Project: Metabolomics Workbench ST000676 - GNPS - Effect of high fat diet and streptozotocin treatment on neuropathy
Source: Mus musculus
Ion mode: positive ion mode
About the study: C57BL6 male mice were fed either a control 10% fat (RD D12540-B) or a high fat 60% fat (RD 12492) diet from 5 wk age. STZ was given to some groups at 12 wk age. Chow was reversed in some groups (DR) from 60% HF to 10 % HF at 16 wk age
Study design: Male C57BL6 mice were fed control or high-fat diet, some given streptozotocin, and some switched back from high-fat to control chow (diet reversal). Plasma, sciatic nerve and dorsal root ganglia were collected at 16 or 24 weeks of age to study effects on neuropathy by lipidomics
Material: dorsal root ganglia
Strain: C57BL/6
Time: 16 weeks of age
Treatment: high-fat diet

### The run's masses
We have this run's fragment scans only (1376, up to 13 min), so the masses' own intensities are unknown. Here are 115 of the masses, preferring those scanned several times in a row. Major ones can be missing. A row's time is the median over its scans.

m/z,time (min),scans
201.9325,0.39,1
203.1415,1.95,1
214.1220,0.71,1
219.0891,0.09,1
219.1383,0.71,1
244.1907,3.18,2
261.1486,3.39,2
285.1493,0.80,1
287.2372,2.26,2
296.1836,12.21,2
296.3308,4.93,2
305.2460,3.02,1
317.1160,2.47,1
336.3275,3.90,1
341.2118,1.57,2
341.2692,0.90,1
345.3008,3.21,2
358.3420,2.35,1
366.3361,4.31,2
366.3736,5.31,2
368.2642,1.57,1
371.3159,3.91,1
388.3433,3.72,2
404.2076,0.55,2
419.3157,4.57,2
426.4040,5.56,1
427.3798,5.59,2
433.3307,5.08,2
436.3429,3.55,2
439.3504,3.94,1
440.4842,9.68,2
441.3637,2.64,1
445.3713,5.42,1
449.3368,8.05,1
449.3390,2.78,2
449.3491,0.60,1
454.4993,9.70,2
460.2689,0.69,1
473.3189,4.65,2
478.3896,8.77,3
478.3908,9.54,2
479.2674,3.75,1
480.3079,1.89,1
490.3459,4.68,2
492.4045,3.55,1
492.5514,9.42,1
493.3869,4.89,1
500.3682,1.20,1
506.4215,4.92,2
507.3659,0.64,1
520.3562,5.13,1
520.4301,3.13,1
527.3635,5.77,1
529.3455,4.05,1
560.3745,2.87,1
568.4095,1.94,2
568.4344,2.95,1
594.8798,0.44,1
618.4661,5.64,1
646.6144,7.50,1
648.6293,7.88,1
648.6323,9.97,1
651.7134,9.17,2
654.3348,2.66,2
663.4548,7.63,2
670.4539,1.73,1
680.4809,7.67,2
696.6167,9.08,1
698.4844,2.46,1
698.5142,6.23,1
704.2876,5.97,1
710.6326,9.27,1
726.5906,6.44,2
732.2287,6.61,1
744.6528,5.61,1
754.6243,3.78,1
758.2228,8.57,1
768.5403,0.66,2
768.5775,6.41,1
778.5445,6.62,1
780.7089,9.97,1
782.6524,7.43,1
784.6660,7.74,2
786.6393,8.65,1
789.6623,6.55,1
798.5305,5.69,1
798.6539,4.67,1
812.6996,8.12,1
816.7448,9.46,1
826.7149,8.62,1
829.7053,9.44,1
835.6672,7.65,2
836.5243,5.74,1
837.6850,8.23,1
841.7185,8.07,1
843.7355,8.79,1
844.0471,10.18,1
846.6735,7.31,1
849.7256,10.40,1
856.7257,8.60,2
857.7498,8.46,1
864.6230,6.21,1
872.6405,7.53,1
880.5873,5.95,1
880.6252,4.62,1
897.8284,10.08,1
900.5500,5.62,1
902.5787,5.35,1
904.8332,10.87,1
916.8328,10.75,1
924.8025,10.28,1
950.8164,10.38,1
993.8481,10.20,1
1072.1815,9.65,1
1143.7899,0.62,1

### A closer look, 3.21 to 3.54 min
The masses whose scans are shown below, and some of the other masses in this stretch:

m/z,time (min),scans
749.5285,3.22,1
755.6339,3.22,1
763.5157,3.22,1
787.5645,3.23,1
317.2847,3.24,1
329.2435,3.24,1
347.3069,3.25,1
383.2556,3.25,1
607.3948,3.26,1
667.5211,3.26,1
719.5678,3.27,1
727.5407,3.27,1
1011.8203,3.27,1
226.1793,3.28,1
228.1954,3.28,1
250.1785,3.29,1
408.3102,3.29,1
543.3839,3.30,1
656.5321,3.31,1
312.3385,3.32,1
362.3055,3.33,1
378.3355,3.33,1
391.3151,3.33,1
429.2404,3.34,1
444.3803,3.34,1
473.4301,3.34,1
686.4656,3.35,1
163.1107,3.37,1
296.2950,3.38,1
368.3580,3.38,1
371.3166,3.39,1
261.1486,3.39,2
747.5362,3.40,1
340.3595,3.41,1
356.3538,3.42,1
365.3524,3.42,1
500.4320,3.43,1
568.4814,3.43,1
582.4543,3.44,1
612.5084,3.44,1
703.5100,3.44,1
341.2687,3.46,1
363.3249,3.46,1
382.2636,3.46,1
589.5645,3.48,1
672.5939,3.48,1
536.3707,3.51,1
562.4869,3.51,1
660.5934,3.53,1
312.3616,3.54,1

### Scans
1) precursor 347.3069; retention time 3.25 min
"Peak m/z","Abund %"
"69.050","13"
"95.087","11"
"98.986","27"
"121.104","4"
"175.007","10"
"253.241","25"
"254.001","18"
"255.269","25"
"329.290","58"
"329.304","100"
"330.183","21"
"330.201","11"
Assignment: Ion formula probably C20H44O2P+. This scan alone may not settle the call.

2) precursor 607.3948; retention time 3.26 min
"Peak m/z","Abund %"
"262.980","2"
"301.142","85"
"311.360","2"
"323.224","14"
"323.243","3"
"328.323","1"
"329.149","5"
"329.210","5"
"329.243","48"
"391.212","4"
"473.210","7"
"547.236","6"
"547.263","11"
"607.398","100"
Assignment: Ion formula probably C36H56NaO6+.
Assigned peaks:
607.398 C36H56NaO6+ precursor
391.212 C22H31O6+
329.243 C20H34NaO2+

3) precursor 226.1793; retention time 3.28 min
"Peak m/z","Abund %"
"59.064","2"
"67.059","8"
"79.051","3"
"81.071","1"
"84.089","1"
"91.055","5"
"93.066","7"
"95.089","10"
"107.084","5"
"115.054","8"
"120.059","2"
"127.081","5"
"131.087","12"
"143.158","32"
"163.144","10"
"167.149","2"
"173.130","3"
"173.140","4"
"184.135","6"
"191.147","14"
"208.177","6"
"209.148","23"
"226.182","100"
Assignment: Formula: undetermined. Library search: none.

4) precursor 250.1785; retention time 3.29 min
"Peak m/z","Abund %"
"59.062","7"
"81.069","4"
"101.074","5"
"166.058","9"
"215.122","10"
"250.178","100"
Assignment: Ion formula C13H25NNaO2+; adduct and structure open. Another ion of the same compound would help confirm this.

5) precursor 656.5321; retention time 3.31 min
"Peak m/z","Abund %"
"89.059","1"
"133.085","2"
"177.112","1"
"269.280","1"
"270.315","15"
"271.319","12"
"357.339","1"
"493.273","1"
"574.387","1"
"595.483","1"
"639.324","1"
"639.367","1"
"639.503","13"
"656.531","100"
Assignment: Ion formula probably C34H74NO10+.
Assigned peaks:
656.531 C34H74NO10+ precursor
639.503 C34H71O10+
270.315 C18H40N+

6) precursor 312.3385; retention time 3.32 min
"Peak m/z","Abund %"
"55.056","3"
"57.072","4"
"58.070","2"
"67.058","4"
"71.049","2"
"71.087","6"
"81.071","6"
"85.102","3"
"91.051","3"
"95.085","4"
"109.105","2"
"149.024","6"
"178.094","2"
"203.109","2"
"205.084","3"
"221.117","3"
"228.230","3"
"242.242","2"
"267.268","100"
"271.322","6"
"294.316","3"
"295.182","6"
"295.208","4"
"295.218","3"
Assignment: Fragments with one fitting formula: 81.071 C6H9+. Candidate ion formulas, none certain: C19H42N3+, score 0.11. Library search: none.

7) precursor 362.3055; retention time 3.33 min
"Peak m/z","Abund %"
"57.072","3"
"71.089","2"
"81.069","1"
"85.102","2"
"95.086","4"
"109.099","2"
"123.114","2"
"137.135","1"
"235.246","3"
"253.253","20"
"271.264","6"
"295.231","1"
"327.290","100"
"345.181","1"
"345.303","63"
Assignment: Candidate ion formulas, none certain: C23H40NO2+, score 0.86. If right, neutral C23H39NO2, [M+H]+. Assuming C23H40NO2+: peaks explained: 271.264 C17H35O2+, 253.253 C17H33O+. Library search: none.

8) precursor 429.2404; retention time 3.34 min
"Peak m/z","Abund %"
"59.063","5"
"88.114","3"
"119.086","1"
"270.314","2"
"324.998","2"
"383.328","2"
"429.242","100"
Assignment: Ion formula C24H38KO4+; adduct and structure open. Another ion of the same compound would help confirm this.

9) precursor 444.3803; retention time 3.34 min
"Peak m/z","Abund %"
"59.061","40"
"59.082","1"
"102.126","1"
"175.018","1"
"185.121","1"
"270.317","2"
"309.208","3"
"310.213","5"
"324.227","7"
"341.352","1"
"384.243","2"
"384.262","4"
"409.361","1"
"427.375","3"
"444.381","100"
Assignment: Fragments with one fitting formula: 59.061 C2H7N2+. Candidate ion formulas, none certain: C24H50N3O4+, score 0.12. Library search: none.

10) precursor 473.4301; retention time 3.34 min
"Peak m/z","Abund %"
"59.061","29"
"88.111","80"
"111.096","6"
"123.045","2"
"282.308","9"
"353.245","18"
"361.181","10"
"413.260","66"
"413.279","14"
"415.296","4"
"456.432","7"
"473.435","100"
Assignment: Fragments with one fitting formula: 88.111 C5H14N+, 59.061 C2H7N2+. Formula: undetermined. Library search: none.

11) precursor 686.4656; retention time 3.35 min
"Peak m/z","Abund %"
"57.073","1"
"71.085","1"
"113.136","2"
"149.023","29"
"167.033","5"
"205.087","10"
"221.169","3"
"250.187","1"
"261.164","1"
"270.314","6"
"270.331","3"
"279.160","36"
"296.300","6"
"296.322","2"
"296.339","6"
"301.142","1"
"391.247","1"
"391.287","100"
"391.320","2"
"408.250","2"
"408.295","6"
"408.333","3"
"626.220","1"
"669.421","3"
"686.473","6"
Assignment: Ion formula probably C40H64NO8+. Another ion of the same compound would help confirm this.
Assigned peaks:
408.295 C20H42NO7+
279.160 C16H23O4+
270.314 C18H40N+
205.087 C12H13O3+
167.033 C8H7O4+
149.023 C8H5O3+

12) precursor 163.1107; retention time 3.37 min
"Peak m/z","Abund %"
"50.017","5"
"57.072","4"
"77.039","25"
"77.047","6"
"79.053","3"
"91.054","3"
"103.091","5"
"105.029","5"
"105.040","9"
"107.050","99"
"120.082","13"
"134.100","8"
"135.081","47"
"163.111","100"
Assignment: Fragments with one fitting formula: 107.050 C7H7O+, 77.039 C6H5+. Formula: undetermined. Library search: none.

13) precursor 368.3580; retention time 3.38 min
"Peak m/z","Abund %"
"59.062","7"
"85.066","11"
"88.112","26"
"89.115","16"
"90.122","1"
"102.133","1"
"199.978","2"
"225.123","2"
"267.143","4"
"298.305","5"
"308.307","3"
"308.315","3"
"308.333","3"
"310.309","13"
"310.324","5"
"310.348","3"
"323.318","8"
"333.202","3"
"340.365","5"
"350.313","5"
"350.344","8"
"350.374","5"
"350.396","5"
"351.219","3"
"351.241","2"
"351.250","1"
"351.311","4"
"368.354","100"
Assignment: Fragments with one fitting formula: 88.112 C5H14N+, 85.066 C5H9O+. Formula: undetermined. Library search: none.

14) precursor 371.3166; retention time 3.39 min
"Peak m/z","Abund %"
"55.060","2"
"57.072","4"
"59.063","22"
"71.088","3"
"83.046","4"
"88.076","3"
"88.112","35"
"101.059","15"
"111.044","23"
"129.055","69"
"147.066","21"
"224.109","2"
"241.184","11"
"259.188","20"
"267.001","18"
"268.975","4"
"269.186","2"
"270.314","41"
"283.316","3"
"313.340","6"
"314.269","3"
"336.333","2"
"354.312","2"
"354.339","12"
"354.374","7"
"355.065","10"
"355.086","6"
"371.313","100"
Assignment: Likely formula C22H42O4 ([M+H]+, ion C22H43O4+).

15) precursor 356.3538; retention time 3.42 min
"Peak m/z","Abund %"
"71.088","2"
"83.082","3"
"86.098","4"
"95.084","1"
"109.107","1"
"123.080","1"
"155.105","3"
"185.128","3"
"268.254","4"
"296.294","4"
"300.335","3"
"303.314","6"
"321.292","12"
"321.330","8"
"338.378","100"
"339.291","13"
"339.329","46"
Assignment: Ion formula C22H46NO2+; adduct and structure open.

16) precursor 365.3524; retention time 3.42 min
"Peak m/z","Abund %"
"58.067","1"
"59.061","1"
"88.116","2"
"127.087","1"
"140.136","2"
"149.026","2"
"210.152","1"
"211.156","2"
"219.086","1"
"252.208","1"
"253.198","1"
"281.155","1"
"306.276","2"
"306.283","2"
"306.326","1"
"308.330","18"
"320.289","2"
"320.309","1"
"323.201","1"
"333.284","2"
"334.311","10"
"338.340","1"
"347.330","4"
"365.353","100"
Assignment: Mass differences fit CH5N to 334.311. Fragments with one fitting formula: 127.087 C6H11N2O+. Candidate ion formulas, none certain: C23H45N2O+, score 0.32. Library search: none.

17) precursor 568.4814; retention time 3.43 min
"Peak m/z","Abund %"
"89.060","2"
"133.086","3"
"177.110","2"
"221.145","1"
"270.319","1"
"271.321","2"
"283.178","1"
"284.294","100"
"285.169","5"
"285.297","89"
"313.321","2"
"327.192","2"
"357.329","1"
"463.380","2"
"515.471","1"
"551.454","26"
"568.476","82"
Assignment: Ion formula probably C30H66NO8+.
Assigned peaks:
568.476 C30H66NO8+ precursor
551.454 C30H63O8+
285.169 C15H25O5+
284.294 C18H38NO+

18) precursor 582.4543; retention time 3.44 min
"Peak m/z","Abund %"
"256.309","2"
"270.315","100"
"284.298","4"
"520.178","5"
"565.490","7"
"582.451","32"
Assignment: Candidate ion formulas, none certain: C37H60NO4+, score 0.19. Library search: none.

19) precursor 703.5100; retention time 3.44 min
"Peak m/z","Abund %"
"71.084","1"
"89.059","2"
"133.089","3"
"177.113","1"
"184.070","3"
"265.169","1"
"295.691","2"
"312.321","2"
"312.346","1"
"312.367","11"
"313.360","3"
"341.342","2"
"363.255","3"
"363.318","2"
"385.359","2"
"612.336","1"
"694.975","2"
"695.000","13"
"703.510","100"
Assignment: Fragments with one fitting formula: 89.059 C4H9O2+, 71.084 C5H11+. Formula: undetermined. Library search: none.

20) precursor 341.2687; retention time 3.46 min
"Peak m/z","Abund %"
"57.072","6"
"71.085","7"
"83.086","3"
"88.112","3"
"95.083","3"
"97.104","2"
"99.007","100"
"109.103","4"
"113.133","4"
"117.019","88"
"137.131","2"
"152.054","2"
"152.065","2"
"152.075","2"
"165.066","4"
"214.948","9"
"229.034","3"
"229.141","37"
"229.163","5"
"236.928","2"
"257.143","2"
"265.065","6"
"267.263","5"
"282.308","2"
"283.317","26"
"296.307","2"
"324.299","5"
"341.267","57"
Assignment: Fragments with one fitting formula: 99.007 C4H3O3+, 71.085 C5H11+. Formula: undetermined. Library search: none.

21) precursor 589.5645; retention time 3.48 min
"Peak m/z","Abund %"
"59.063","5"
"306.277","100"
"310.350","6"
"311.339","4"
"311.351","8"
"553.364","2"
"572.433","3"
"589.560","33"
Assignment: Candidate ion formulas, none certain: C38H73N2O2+, score 0.17. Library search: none.

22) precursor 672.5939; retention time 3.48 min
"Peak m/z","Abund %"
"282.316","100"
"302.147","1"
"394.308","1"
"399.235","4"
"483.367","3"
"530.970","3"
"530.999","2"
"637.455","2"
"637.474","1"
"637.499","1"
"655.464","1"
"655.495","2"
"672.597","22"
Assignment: Candidate ion formulas, none certain: C43H78NO4+, score 0.24. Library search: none.

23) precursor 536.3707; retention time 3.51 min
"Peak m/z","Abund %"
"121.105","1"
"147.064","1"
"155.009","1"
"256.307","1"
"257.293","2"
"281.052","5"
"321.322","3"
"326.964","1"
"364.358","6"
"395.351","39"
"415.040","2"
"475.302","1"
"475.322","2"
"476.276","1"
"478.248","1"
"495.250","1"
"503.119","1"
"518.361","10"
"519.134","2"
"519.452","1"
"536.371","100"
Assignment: [M+H]+ of LPE 22:1, C27H54NO7P (rule-based lipid annotation).
Assigned peaks:
536.371 C27H55NO7P+ precursor
518.361 C27H53NO6P+
395.351 C25H47O3+
364.358 C24H46NO+

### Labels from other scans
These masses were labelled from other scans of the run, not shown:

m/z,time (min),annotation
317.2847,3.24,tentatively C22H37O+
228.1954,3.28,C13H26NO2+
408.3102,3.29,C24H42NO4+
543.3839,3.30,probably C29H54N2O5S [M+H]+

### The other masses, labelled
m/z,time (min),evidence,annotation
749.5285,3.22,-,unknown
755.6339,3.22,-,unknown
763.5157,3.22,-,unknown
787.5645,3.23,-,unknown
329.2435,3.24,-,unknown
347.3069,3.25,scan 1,tentatively C20H44O2P+
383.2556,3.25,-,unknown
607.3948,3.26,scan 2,tentatively C36H56NaO6+
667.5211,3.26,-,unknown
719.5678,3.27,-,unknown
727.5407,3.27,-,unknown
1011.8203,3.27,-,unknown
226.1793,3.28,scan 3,unknown
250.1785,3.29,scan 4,probably C13H25NNaO2+
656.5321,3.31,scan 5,"tentatively C34H74NO10+, in a PEG-type series, so probably a contaminant"
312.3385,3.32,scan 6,unknown
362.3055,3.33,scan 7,unknown
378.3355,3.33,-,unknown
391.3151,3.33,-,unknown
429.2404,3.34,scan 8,probably C24H38KO4+
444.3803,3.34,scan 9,unknown
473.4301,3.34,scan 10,unknown
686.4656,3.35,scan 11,tentatively C40H64NO8+
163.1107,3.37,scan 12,unknown
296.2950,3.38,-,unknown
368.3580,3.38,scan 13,unknown
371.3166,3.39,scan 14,probably C22H42O4 [M+H]+
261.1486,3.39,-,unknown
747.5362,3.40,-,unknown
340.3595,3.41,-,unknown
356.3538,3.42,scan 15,probably C22H46NO2+
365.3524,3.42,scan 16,unknown
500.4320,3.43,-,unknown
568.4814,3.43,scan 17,"tentatively C30H66NO8+, in a PEG-type series, so probably a contaminant"
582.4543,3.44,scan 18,unknown
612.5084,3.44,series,"likely a PEG-type polymer or detergent, one of a series 44.026 Da apart in neutral mass"
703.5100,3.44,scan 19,unknown
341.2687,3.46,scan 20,unknown
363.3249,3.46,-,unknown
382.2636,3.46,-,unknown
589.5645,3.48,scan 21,unknown
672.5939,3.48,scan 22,unknown
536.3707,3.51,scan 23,"LPE 22:1, C27H54NO7P [M+H]+"
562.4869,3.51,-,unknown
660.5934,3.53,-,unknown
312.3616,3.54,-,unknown